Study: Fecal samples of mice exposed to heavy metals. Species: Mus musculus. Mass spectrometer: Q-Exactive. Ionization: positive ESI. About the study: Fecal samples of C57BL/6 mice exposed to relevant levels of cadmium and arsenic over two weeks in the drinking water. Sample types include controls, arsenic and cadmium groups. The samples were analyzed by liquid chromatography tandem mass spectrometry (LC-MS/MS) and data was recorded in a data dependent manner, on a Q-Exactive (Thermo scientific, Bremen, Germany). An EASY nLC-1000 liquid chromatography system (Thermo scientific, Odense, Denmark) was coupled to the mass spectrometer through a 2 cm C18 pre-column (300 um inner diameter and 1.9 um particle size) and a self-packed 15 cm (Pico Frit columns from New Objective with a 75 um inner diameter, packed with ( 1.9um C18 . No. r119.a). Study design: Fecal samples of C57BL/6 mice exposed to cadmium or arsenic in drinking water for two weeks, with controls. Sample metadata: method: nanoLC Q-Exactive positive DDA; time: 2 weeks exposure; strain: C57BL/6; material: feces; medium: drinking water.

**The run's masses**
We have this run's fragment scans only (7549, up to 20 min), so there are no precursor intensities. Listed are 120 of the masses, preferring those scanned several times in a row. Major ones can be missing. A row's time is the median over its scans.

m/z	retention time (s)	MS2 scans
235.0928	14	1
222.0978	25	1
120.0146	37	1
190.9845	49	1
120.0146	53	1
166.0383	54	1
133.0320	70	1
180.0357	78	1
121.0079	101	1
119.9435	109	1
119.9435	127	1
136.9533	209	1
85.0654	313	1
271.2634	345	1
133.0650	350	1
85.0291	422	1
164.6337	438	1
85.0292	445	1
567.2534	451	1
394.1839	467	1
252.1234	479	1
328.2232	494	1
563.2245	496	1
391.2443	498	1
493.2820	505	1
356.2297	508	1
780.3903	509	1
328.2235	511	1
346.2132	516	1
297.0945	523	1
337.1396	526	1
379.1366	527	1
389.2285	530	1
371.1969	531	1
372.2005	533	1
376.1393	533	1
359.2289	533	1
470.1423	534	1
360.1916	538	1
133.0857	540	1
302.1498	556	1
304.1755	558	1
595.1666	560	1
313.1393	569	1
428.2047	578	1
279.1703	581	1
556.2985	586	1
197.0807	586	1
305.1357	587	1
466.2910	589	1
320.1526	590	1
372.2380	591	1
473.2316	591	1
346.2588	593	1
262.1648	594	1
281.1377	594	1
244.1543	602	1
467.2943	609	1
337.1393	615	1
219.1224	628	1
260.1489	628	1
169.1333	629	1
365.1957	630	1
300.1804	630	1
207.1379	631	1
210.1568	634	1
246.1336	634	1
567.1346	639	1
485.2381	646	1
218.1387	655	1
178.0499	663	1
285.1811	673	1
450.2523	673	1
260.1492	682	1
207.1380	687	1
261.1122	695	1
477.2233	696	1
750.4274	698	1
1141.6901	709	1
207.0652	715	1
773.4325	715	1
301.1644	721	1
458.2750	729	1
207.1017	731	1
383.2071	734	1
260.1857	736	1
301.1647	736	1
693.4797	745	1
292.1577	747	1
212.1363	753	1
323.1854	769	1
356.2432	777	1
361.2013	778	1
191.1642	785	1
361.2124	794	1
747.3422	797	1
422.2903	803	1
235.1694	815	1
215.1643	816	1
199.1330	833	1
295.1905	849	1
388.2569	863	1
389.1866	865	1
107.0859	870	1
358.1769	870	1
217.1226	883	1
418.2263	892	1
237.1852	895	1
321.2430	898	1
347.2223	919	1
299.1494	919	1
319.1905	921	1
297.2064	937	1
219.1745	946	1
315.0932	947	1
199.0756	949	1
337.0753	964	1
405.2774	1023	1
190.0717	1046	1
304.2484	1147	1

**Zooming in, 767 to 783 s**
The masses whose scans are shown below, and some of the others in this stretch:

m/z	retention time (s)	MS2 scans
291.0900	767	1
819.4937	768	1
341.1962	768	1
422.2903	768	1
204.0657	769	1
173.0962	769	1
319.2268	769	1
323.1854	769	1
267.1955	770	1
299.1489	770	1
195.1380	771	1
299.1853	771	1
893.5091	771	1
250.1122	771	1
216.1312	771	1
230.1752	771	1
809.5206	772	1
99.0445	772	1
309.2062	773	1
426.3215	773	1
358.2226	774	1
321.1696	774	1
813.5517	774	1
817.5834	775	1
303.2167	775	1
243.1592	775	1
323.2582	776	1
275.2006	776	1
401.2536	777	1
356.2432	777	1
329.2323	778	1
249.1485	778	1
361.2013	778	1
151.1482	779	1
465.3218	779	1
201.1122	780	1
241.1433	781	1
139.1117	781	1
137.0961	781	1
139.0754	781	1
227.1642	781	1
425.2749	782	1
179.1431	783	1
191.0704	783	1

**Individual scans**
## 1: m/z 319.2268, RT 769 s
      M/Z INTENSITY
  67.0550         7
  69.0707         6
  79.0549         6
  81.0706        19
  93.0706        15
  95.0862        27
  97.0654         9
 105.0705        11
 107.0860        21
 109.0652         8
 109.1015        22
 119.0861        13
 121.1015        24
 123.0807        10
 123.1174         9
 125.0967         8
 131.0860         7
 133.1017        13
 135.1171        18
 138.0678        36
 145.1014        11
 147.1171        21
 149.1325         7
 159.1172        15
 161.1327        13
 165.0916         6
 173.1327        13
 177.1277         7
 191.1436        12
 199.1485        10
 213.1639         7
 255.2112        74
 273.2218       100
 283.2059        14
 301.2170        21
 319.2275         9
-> The ion is C20H31O3+.
Peaks:
- 67.0550: C5H7+
- 69.0707: C5H9+
- 79.0549: C6H7+
- 81.0706: C6H9+
- 93.0706: C7H9+
- 95.0862: C7H11+
- 97.0654: C6H9O+
- 105.0705: C8H9+
- 107.0860: C8H11+
- 109.0652: C7H9O+
- 109.1015: C8H13+
- 119.0861: C9H11+
- 121.1015: C9H13+
- 123.0807: C8H11O+
- 123.1174: C9H15+
- 125.0967: C8H13O+
- 131.0860: C10H11+
- 133.1017: C10H13+
- 135.1171: C10H15+
- 138.0678: C8H10O2+•
- 145.1014: C11H13+
- 147.1171: C11H15+
- 149.1325: C11H17+
- 159.1172: C12H15+
- 161.1327: C12H17+
- 165.0916: C10H13O2+
- 173.1327: C13H17+
- 177.1277: C12H17O+
- 191.1436: C13H19O+
- 199.1485: C15H19+
- 213.1639: C16H21+
- 255.2112: C19H27+ loss of CH2O2 + H2O
- 273.2218: C19H29O+ loss of CH2O2
- 283.2059: C20H27O+ loss of 2 H2O
- 301.2170: C20H29O2+ loss of H2O
- 319.2275: C20H31O3+ precursor

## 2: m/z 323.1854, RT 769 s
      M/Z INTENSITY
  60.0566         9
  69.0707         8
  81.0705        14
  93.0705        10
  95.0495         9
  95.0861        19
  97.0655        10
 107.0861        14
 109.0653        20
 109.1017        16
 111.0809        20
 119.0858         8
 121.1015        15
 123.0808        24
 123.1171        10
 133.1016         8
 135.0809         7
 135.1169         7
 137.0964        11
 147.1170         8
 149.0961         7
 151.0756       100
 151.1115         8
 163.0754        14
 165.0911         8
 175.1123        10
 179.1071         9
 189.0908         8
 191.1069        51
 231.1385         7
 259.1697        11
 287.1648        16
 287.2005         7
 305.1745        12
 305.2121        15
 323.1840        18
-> Ion C18H27O5+, likely [M+H]+ of C18H26O5; structure open.
Peaks:
- 69.0707: C5H9+
- 81.0705: C6H9+
- 93.0705: C7H9+
- 95.0495: C6H7O+
- 95.0861: C7H11+
- 97.0655: C6H9O+
- 107.0861: C8H11+
- 109.0653: C7H9O+
- 109.1017: C8H13+
- 111.0809: C7H11O+
- 119.0858: C9H11+
- 121.1015: C9H13+
- 123.0808: C8H11O+
- 123.1171: C9H15+
- 133.1016: C10H13+
- 135.0809: C9H11O+
- 135.1169: C10H15+
- 137.0964: C9H13O+
- 147.1170: C11H15+
- 149.0961: C10H13O+
- 151.0756: C9H11O2+
- 151.1115: C10H15O+
- 163.0754: C10H11O2+
- 165.0911: C10H13O2+
- 175.1123: C12H15O+
- 179.1071: C11H15O2+
- 191.1069: C12H15O2+
- 231.1385: C15H19O2+ loss of C3H8O3
- 259.1697: C17H23O2+ loss of CH2O2 + H2O
- 287.1648: C18H23O3+ loss of 2 H2O
- 305.1745: C18H25O4+ loss of H2O
- 323.1840: C18H27O5+ precursor

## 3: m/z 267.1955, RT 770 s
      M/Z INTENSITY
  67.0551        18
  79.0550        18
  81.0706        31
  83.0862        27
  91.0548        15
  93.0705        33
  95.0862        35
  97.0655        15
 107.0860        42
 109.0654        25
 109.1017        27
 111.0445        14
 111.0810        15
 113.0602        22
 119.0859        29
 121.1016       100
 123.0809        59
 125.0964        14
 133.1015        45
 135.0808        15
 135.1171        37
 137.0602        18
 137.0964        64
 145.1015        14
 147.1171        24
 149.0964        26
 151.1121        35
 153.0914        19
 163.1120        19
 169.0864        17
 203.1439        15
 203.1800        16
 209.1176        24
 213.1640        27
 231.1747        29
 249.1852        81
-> The ion is C16H27O3+.
Peaks:
- 67.0551: C5H7+
- 79.0550: C6H7+
- 81.0706: C6H9+
- 83.0862: C6H11+
- 91.0548: C7H7+
- 93.0705: C7H9+
- 95.0862: C7H11+
- 97.0655: C6H9O+
- 107.0860: C8H11+
- 109.0654: C7H9O+
- 109.1017: C8H13+
- 111.0445: C6H7O2+
- 111.0810: C7H11O+
- 113.0602: C6H9O2+
- 119.0859: C9H11+
- 121.1016: C9H13+
- 123.0809: C8H11O+
- 125.0964: C8H13O+
- 133.1015: C10H13+
- 135.0808: C9H11O+
- 135.1171: C10H15+
- 137.0602: C8H9O2+
- 137.0964: C9H13O+
- 145.1015: C11H13+
- 147.1171: C11H15+
- 149.0964: C10H13O+
- 151.1121: C10H15O+
- 153.0914: C9H13O2+
- 163.1120: C11H15O+
- 169.0864: C9H13O3+ loss of C7H14
- 203.1439: C14H19O+
- 203.1800: C15H23+ loss of CH2O2 + H2O
- 209.1176: C12H17O3+ loss of C4H10
- 213.1640: C16H21+ loss of 3 H2O
- 231.1747: C16H23O+ loss of 2 H2O
- 249.1852: C16H25O2+ loss of H2O

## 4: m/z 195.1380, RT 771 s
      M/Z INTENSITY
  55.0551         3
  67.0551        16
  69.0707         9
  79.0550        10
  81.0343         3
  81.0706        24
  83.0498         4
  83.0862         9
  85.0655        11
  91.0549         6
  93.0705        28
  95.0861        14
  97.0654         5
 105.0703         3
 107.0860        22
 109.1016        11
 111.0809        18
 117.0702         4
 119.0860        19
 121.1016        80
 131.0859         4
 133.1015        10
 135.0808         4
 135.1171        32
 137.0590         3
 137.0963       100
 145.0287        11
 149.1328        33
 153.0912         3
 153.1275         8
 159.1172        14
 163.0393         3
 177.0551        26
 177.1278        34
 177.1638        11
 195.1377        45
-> The ion is C12H19O2+.
Peaks:
- 67.0551: C5H7+
- 69.0707: C5H9+
- 79.0550: C6H7+
- 81.0706: C6H9+
- 83.0862: C6H11+
- 85.0655: C5H9O+
- 91.0549: C7H7+
- 93.0705: C7H9+
- 95.0861: C7H11+
- 97.0654: C6H9O+ loss of C6H10O
- 107.0860: C8H11+ loss of C4H8O2
- 109.1016: C8H13+ loss of C4H6O2
- 111.0809: C7H11O+ loss of C5H8O
- 119.0860: C9H11+ loss of C3H8O2
- 121.1016: C9H13+ loss of C3H6O2
- 133.1015: C10H13+ loss of C2H6O2
- 135.0808: C9H11O+ loss of C3H8O
- 135.1171: C10H15+ loss of C2H4O2
- 137.0963: C9H13O+ loss of C3H6O
- 149.1328: C11H17+ loss of CH2O2
- 153.1275: C10H17O+ loss of C2H2O
- 159.1172: C12H15+ loss of 2 H2O
- 177.1278: C12H17O+ loss of H2O
- 195.1377: C12H19O2+ precursor

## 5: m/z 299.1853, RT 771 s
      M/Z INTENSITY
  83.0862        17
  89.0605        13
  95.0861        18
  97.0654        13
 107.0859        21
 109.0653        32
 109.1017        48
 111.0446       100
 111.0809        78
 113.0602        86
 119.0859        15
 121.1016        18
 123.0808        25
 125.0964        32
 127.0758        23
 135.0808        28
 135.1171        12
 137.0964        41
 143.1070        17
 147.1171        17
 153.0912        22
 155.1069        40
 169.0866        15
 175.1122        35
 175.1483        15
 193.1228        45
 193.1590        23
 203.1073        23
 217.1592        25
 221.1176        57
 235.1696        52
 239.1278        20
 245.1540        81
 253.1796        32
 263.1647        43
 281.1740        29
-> The ion is C16H27O5+.
Peaks:
- 83.0862: C6H11+
- 89.0605: C4H9O2+
- 95.0861: C7H11+
- 97.0654: C6H9O+
- 107.0859: C8H11+
- 109.0653: C7H9O+
- 109.1017: C8H13+
- 111.0446: C6H7O2+
- 111.0809: C7H11O+
- 113.0602: C6H9O2+
- 119.0859: C9H11+
- 121.1016: C9H13+
- 123.0808: C8H11O+
- 125.0964: C8H13O+
- 127.0758: C7H11O2+
- 135.0808: C9H11O+
- 135.1171: C10H15+
- 137.0964: C9H13O+
- 143.1070: C8H15O2+
- 147.1171: C11H15+
- 153.0912: C9H13O2+
- 155.1069: C9H15O2+
- 169.0866: C9H13O3+
- 175.1483: C13H19+
- 193.1228: C12H17O2+
- 193.1590: C13H21O+
- 203.1073: C13H15O2+
- 217.1592: C15H21O+
- 221.1176: C13H17O3+
- 235.1696: C15H23O2+ loss of CH2O2 + H2O
- 239.1278: C13H19O4+ loss of C3H8O
- 245.1540: C16H21O2+ loss of 3 H2O
- 263.1647: C16H23O3+ loss of 2 H2O

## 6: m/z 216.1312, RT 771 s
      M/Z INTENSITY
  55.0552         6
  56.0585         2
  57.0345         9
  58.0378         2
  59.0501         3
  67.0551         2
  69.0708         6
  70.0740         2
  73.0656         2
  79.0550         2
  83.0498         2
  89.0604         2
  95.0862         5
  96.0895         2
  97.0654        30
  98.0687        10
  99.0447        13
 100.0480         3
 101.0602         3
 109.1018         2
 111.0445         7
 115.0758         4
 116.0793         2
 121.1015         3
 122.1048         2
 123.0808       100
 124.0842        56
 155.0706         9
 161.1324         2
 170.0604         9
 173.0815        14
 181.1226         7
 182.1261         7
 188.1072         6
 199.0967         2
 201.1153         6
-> Ion C11H19O4+, likely [M+H]+ of C11H18O4; structure open. What was isolated is the M+1 isotope of that ion.

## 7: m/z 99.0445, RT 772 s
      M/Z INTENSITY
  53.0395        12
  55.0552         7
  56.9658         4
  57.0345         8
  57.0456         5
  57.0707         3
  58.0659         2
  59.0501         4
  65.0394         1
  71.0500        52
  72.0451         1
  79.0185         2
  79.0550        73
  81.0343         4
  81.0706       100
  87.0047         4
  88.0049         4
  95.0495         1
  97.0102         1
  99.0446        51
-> Best ion formula, uncertain: C5H7O2+.

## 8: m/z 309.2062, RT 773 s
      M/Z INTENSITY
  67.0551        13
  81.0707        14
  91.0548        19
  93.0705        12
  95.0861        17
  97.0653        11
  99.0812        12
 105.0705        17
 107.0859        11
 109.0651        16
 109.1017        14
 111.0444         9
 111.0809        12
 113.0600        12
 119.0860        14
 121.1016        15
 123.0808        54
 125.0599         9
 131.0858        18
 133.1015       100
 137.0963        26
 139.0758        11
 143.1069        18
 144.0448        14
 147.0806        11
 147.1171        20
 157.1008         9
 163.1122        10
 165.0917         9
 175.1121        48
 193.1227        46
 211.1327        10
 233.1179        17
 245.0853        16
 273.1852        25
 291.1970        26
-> The ion is C18H29O4+.
Peaks:
- 67.0551: C5H7+
- 81.0707: C6H9+
- 91.0548: C7H7+
- 93.0705: C7H9+
- 95.0861: C7H11+
- 97.0653: C6H9O+
- 99.0812: C6H11O+
- 105.0705: C8H9+
- 107.0859: C8H11+
- 109.0651: C7H9O+
- 109.1017: C8H13+
- 111.0444: C6H7O2+
- 111.0809: C7H11O+
- 113.0600: C6H9O2+
- 119.0860: C9H11+
- 121.1016: C9H13+
- 123.0808: C8H11O+
- 125.0599: C7H9O2+
- 131.0858: C10H11+
- 133.1015: C10H13+
- 137.0963: C9H13O+
- 139.0758: C8H11O2+
- 143.1069: C8H15O2+
- 147.0806: C10H11O+
- 147.1171: C11H15+
- 157.1008: C12H13+
- 163.1122: C11H15O+
- 165.0917: C10H13O2+
- 175.1121: C12H15O+
- 193.1227: C12H17O2+
- 211.1327: C12H19O3+ loss of C6H10O
- 273.1852: C18H25O2+ loss of 2 H2O
- 291.1970: C18H27O3+ loss of H2O

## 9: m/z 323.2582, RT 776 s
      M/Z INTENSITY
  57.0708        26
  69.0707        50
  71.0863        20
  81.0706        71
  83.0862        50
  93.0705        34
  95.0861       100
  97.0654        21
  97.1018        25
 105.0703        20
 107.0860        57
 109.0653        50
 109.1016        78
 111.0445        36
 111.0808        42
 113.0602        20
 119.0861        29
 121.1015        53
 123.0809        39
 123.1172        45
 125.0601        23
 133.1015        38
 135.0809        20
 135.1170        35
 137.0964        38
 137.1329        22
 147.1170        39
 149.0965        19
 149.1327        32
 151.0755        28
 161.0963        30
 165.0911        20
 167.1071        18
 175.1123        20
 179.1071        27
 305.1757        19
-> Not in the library, but it fragments like FA 20:4 offset by +18.0106 = +H2O. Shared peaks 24, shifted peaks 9. Ion formula C20H35O3+. Reads as water added: a hydrated form, or a less dehydrated ion of the same compound. The formula is firmer than the structure.
Peaks:
- 57.0708: C4H9+
- 69.0707: C5H9+
- 71.0863: C5H11+
- 81.0706: C6H9+
- 83.0862: C6H11+
- 93.0705: C7H9+
- 95.0861: C7H11+
- 97.0654: C6H9O+
- 97.1018: C7H13+
- 105.0703: C8H9+
- 107.0860: C8H11+
- 109.0653: C7H9O+
- 109.1016: C8H13+
- 111.0808: C7H11O+
- 113.0602: C6H9O2+
- 119.0861: C9H11+
- 121.1015: C9H13+
- 123.0809: C8H11O+
- 123.1172: C9H15+
- 133.1015: C10H13+
- 135.0809: C9H11O+
- 135.1170: C10H15+
- 137.0964: C9H13O+
- 147.1170: C11H15+
- 149.0965: C10H13O+
- 149.1327: C11H17+
- 161.0963: C11H13O+
- 165.0911: C10H13O2+
- 167.1071: C10H15O2+
- 175.1123: C12H15O+
- 179.1071: C11H15O2+

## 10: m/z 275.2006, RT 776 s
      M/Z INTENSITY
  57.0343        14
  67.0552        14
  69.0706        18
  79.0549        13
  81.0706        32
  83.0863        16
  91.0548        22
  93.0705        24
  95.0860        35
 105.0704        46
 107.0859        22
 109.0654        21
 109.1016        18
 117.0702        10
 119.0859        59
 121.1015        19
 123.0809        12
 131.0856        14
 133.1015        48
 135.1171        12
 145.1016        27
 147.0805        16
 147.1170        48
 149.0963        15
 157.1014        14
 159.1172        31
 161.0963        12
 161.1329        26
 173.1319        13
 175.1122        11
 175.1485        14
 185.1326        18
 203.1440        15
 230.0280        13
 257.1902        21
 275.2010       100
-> The ion is C18H27O2+. Class: Fatty Acyls.
Peaks:
- 57.0343: C3H5O+
- 67.0552: C5H7+
- 69.0706: C5H9+
- 79.0549: C6H7+
- 81.0706: C6H9+
- 83.0863: C6H11+
- 91.0548: C7H7+
- 93.0705: C7H9+
- 95.0860: C7H11+
- 105.0704: C8H9+
- 107.0859: C8H11+
- 109.0654: C7H9O+
- 109.1016: C8H13+
- 117.0702: C9H9+
- 119.0859: C9H11+
- 121.1015: C9H13+
- 123.0809: C8H11O+
- 131.0856: C10H11+
- 133.1015: C10H13+
- 135.1171: C10H15+
- 145.1016: C11H13+
- 147.0805: C10H11O+
- 147.1170: C11H15+
- 149.0963: C10H13O+
- 157.1014: C12H13+
- 159.1172: C12H15+
- 161.0963: C11H13O+
- 161.1329: C12H17+
- 175.1122: C12H15O+
- 175.1485: C13H19+
- 185.1326: C14H17+ loss of C4H10O2
- 203.1440: C14H19O+ loss of C4H8O
- 257.1902: C18H25O+ loss of H2O
- 275.2010: C18H27O2+ precursor

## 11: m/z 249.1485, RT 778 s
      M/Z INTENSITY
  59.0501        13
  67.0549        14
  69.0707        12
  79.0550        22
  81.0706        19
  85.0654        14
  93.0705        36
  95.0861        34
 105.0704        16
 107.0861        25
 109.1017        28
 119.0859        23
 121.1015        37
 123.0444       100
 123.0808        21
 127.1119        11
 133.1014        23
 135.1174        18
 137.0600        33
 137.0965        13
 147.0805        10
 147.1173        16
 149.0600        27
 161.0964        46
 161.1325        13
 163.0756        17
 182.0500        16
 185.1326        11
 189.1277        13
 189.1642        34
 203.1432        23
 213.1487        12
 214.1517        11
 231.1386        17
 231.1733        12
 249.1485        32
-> The ion is C15H21O3+.
Peaks:
- 59.0501: C3H7O+
- 67.0549: C5H7+
- 69.0707: C5H9+
- 79.0550: C6H7+
- 81.0706: C6H9+
- 85.0654: C5H9O+
- 93.0705: C7H9+
- 95.0861: C7H11+
- 105.0704: C8H9+
- 107.0861: C8H11+
- 109.1017: C8H13+
- 119.0859: C9H11+
- 121.1015: C9H13+
- 123.0444: C7H7O2+
- 123.0808: C8H11O+
- 127.1119: C8H15O+
- 133.1014: C10H13+
- 135.1174: C10H15+
- 137.0600: C8H9O2+
- 137.0965: C9H13O+
- 147.0805: C10H11O+
- 147.1173: C11H15+
- 149.0600: C9H9O2+
- 161.0964: C11H13O+ loss of C4H8O2
- 161.1325: C12H17+ loss of C3H4O3
- 163.0756: C10H11O2+ loss of C5H10O
- 185.1326: C14H17+ loss of CH2O2 + H2O
- 189.1277: C13H17O+ loss of C2H4O2
- 203.1432: C14H19O+ loss of CH2O2
- 231.1386: C15H19O2+ loss of H2O
- 249.1485: C15H21O3+ precursor

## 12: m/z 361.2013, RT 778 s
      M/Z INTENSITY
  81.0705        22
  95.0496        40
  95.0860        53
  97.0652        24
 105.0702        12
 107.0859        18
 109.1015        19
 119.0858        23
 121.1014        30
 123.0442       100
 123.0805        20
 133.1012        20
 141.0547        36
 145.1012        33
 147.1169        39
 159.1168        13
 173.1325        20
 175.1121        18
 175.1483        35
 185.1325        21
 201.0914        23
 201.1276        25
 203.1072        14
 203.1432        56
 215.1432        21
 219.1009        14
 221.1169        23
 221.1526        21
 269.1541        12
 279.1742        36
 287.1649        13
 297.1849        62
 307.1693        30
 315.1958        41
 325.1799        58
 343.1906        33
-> Ion C21H29O5+, likely [M+H]+ of C21H28O5; structure open. Class: Prenol lipids.
Peaks:
- 81.0705: C6H9+
- 95.0496: C6H7O+
- 95.0860: C7H11+
- 97.0652: C6H9O+
- 105.0702: C8H9+
- 107.0859: C8H11+
- 109.1015: C8H13+
- 119.0858: C9H11+
- 121.1014: C9H13+
- 123.0442: C7H7O2+
- 123.0805: C8H11O+
- 133.1012: C10H13+
- 141.0547: C7H9O3+
- 145.1012: C11H13+
- 147.1169: C11H15+
- 159.1168: C12H15+
- 173.1325: C13H17+
- 175.1121: C12H15O+
- 175.1483: C13H19+
- 185.1325: C14H17+
- 201.0914: C13H13O2+
- 201.1276: C14H17O+
- 203.1072: C13H15O2+
- 203.1432: C14H19O+
- 215.1432: C15H19O+
- 269.1541: C18H21O2+ loss of C3H8O3
- 279.1742: C20H23O+
- 287.1649: C18H23O3+ loss of C3H6O2
- 297.1849: C20H25O2+ loss of CH2O2 + H2O
- 307.1693: C21H23O2+ loss of 3 H2O
- 315.1958: C20H27O3+ loss of CH2O2
- 325.1799: C21H25O3+ loss of 2 H2O
- 343.1906: C21H27O4+ loss of H2O

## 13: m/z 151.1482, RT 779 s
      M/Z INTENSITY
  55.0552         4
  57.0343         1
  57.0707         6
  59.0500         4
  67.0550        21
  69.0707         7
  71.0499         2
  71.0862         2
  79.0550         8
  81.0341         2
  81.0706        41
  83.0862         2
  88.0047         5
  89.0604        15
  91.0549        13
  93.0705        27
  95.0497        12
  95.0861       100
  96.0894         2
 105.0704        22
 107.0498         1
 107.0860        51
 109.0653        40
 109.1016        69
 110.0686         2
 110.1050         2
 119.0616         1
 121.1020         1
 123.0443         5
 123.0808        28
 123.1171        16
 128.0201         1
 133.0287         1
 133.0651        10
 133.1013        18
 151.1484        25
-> The ion is C11H19+.
Peaks:
- 57.0707: C4H9+ loss of C7H10
- 67.0550: C5H7+ loss of C6H12
- 69.0707: C5H9+ loss of C6H10
- 79.0550: C6H7+ loss of C5H12
- 81.0706: C6H9+ loss of C5H10
- 93.0705: C7H9+ loss of C4H10
- 95.0861: C7H11+ loss of C4H8
- 107.0860: C8H11+ loss of C3H8
- 109.1016: C8H13+ loss of C3H6
- 123.1171: C9H15+ loss of C2H4
- 151.1484: C11H19+ precursor

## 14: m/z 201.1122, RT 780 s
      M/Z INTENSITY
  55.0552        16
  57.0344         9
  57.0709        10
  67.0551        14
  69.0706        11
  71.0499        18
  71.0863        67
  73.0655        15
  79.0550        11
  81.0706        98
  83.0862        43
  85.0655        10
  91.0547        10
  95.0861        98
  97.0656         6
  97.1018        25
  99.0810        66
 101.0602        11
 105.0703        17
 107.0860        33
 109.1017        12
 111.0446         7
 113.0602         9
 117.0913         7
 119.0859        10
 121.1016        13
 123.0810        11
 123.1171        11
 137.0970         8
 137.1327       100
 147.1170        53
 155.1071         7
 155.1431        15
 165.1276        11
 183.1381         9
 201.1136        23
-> The ion is C10H17O4+.
Peaks:
- 55.0552: C4H7+
- 57.0344: C3H5O+
- 57.0709: C4H9+
- 67.0551: C5H7+
- 69.0706: C5H9+
- 71.0499: C4H7O+
- 71.0863: C5H11+
- 73.0655: C4H9O+
- 79.0550: C6H7+
- 81.0706: C6H9+
- 83.0862: C6H11+
- 85.0655: C5H9O+
- 91.0547: C7H7+
- 95.0861: C7H11+
- 97.0656: C6H9O+
- 97.1018: C7H13+
- 99.0810: C6H11O+
- 101.0602: C5H9O2+
- 105.0703: C8H9+
- 107.0860: C8H11+ loss of C2H6O4
- 109.1017: C8H13+ loss of C2H4O4
- 111.0446: C6H7O2+ loss of C4H10O2
- 113.0602: C6H9O2+ loss of C4H8O2
- 117.0913: C6H13O2+ loss of C4H4O2
- 119.0859: C9H11+
- 121.1016: C9H13+ loss of CH4O4
- 123.0810: C8H11O+ loss of C2H6O3
- 123.1171: C9H15+ loss of CH2O4
- 137.0970: C9H13O+ loss of CH2O2 + H2O
- 155.1071: C9H15O2+ loss of CH2O2
- 201.1136: C10H17O4+ precursor

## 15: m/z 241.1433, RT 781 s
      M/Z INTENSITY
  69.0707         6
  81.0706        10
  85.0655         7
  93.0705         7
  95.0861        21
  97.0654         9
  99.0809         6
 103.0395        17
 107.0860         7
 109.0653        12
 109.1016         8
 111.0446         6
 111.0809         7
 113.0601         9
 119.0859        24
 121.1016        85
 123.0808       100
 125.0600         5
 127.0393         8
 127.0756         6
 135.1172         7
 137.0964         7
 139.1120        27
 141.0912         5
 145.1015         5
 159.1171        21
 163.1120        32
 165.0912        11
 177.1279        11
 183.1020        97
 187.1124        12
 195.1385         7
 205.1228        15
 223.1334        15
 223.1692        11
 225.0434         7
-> Ion C13H21O4+, likely [M+H]+ of C13H20O4; structure open.
Peaks:
- 69.0707: C5H9+
- 81.0706: C6H9+
- 85.0655: C5H9O+
- 93.0705: C7H9+
- 95.0861: C7H11+
- 97.0654: C6H9O+
- 99.0809: C6H11O+
- 103.0395: C4H7O3+
- 107.0860: C8H11+
- 109.0653: C7H9O+
- 109.1016: C8H13+
- 111.0446: C6H7O2+
- 111.0809: C7H11O+
- 113.0601: C6H9O2+
- 119.0859: C9H11+
- 121.1016: C9H13+
- 123.0808: C8H11O+
- 125.0600: C7H9O2+
- 127.0393: C6H7O3+
- 127.0756: C7H11O2+
- 135.1172: C10H15+
- 137.0964: C9H13O+
- 139.1120: C9H15O+
- 141.0912: C8H13O2+
- 145.1015: C11H13+
- 159.1171: C12H15+
- 163.1120: C11H15O+ loss of C2H6O3
- 165.0912: C10H13O2+ loss of C3H8O2
- 177.1279: C12H17O+ loss of CH2O2 + H2O
- 183.1020: C10H15O3+ loss of C3H6O
- 187.1124: C13H15O+ loss of 3 H2O
- 195.1385: C12H19O2+ loss of CH2O2
- 205.1228: C13H17O2+ loss of 2 H2O
- 223.1334: C13H19O3+ loss of H2O

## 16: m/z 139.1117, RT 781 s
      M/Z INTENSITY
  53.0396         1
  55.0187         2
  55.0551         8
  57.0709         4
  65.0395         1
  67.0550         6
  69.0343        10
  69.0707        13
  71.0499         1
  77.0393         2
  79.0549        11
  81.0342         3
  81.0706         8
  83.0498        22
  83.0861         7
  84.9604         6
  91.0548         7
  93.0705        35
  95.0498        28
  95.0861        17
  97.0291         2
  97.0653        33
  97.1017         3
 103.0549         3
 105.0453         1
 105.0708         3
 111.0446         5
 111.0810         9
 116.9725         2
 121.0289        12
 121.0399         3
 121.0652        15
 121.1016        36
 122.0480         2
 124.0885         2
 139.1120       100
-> The ion is C9H15O+.
Peaks:
- 55.0187: C3H3O+ loss of C6H12
- 55.0551: C4H7+ loss of C5H8O
- 57.0709: C4H9+ loss of C5H6O
- 67.0550: C5H7+ loss of C4H8O
- 69.0343: C4H5O+ loss of C5H10
- 69.0707: C5H9+ loss of C4H6O
- 77.0393: C6H5+
- 79.0549: C6H7+ loss of C3H8O
- 81.0342: C5H5O+ loss of C4H10
- 81.0706: C6H9+ loss of C3H6O
- 83.0498: C5H7O+ loss of C4H8
- 83.0861: C6H11+ loss of C3H4O
- 91.0548: C7H7+
- 93.0705: C7H9+ loss of C2H6O
- 95.0498: C6H7O+ loss of C3H8
- 95.0861: C7H11+ loss of C2H4O
- 97.0653: C6H9O+ loss of C3H6
- 97.1017: C7H13+ loss of C2H2O
- 105.0708: C8H9+
- 111.0810: C7H11O+ loss of C2H4
- 121.1016: C9H13+ loss of H2O
- 139.1120: C9H15O+ precursor

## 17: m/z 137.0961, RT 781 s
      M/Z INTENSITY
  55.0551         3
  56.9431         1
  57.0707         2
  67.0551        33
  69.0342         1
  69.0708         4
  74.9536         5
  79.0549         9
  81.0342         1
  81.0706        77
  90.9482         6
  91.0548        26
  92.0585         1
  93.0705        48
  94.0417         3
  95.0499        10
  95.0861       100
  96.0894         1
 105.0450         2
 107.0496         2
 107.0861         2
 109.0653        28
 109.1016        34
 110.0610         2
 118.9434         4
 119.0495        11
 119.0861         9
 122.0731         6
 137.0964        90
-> The ion is C9H13O+.
Peaks:
- 67.0551: C5H7+ loss of C4H6O
- 69.0708: C5H9+ loss of C4H4O
- 79.0549: C6H7+ loss of C3H6O
- 81.0706: C6H9+ loss of C3H4O
- 91.0548: C7H7+ loss of C2H6O
- 93.0705: C7H9+ loss of C2H4O
- 95.0499: C6H7O+ loss of C3H6
- 95.0861: C7H11+ loss of C2H2O
- 109.0653: C7H9O+ loss of C2H4
- 109.1016: C8H13+ loss of CO
- 119.0861: C9H11+ loss of H2O
- 137.0964: C9H13O+ precursor

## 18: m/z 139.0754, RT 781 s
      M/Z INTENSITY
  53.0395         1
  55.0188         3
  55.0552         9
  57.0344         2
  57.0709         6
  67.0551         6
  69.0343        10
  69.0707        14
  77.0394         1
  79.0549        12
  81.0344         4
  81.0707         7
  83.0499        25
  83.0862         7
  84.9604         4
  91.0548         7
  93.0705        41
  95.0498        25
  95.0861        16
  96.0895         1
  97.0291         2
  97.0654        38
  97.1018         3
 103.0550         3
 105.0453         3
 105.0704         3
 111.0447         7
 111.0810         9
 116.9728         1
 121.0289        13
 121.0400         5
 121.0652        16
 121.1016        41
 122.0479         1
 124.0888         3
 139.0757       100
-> Ion C8H11O2+, likely [M+H]+ of C8H10O2; structure open.
Peaks:
- 55.0188: C3H3O+ loss of C5H8O
- 55.0552: C4H7+ loss of C4H4O2
- 57.0344: C3H5O+ loss of C5H6O
- 57.0709: C4H9+ loss of C4H2O2
- 67.0551: C5H7+ loss of C3H4O2
- 69.0343: C4H5O+ loss of C4H6O
- 69.0707: C5H9+ loss of C3H2O2
- 79.0549: C6H7+ loss of C2H4O2
- 81.0344: C5H5O+ loss of C3H6O
- 81.0707: C6H9+ loss of C2H2O2
- 83.0499: C5H7O+ loss of C3H4O
- 83.0862: C6H11+ loss of C2O2
- 91.0548: C7H7+ loss of CH4O2
- 93.0705: C7H9+ loss of CH2O2
- 95.0498: C6H7O+ loss of C2H4O
- 95.0861: C7H11+ loss of CO2
- 97.0291: C5H5O2+ loss of C3H6
- 97.0654: C6H9O+ loss of C2H2O
- 103.0550: C8H7+ loss of 2 H2O
- 111.0447: C6H7O2+ loss of C2H4
- 111.0810: C7H11O+ loss of CO
- 121.0652: C8H9O+ loss of H2O
- 139.0757: C8H11O2+ precursor

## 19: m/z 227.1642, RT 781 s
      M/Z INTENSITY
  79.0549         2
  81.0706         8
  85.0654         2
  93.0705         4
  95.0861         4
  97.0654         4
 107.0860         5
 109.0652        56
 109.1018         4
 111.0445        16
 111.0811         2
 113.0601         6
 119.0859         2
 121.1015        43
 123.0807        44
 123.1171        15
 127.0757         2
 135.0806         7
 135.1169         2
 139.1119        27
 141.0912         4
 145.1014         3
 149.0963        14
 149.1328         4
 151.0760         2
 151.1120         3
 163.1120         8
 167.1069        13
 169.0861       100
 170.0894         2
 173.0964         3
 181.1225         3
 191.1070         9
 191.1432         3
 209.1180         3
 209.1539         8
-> The ion is C13H23O3+.
Peaks:
- 81.0706: C6H9+
- 95.0861: C7H11+
- 107.0860: C8H11+
- 109.0652: C7H9O+
- 111.0445: C6H7O2+
- 113.0601: C6H9O2+
- 121.1015: C9H13+
- 123.0807: C8H11O+
- 123.1171: C9H15+
- 139.1119: C9H15O+ loss of C4H8O2
- 141.0912: C8H13O2+ loss of C5H10O
- 149.0963: C10H13O+
- 149.1328: C11H17+ loss of C2H6O3
- 163.1120: C11H15O+
- 167.1069: C10H15O2+ loss of C3H8O
- 169.0861: C9H13O3+ loss of C4H10
- 209.1539: C13H21O2+ loss of H2O

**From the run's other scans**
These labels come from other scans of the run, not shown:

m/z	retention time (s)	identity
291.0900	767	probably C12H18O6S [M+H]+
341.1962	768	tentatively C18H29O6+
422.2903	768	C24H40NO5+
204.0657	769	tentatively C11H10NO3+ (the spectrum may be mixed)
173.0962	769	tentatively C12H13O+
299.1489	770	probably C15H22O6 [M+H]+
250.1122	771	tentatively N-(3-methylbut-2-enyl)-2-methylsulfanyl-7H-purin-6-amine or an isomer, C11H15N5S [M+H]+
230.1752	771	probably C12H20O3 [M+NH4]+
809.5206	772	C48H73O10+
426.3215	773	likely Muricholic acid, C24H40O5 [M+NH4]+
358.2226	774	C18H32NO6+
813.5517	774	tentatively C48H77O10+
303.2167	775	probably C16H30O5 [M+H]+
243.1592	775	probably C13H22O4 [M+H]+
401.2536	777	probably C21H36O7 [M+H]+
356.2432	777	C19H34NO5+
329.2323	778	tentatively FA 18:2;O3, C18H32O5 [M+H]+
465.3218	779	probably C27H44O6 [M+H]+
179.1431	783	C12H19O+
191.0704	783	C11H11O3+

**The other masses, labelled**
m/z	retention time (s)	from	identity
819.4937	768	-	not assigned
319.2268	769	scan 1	C20H31O3+
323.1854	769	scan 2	probably C18H26O5 [M+H]+
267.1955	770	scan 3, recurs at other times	C16H27O3+ (perhaps background, or a peak's tail)
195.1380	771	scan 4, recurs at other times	C12H19O2+ (perhaps background, or a peak's tail)
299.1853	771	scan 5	C16H27O5+
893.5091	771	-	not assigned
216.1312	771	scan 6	perhaps an isotope peak of C11H19O4+
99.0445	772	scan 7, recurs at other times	tentatively C5H7O2+ (perhaps background, or a peak's tail)
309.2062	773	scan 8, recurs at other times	C18H29O4+ (perhaps background, or a peak's tail)
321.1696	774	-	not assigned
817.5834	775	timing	probably [2M+H]+ of the molecule that gives 426.3215 (likely Muricholic acid)
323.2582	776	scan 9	C20H35O3+
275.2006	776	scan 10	C18H27O2+
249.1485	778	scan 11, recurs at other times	C15H21O3+ (perhaps background, or a peak's tail)
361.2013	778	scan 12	probably C21H28O5 [M+H]+
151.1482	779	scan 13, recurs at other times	C11H19+ (perhaps background, or a peak's tail)
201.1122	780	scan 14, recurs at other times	C10H17O4+ (perhaps background, or a peak's tail)
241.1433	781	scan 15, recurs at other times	probably C13H20O4 [M+H]+ (perhaps background, or a peak's tail)
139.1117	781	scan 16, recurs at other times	C9H15O+ (perhaps background, or a peak's tail)
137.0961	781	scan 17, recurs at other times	C9H13O+ (perhaps background, or a peak's tail)
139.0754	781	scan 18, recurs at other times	probably C8H10O2 [M+H]+ (perhaps background, or a peak's tail)
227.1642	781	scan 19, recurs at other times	C13H23O3+ (perhaps background, or a peak's tail)
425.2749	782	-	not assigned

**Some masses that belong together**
- At 773 s, 2 masses probably come from one molecule, likely Muricholic acid (C24H40O5): 426.3215 [M+NH4]+ and 817.5834 [2M+H]+.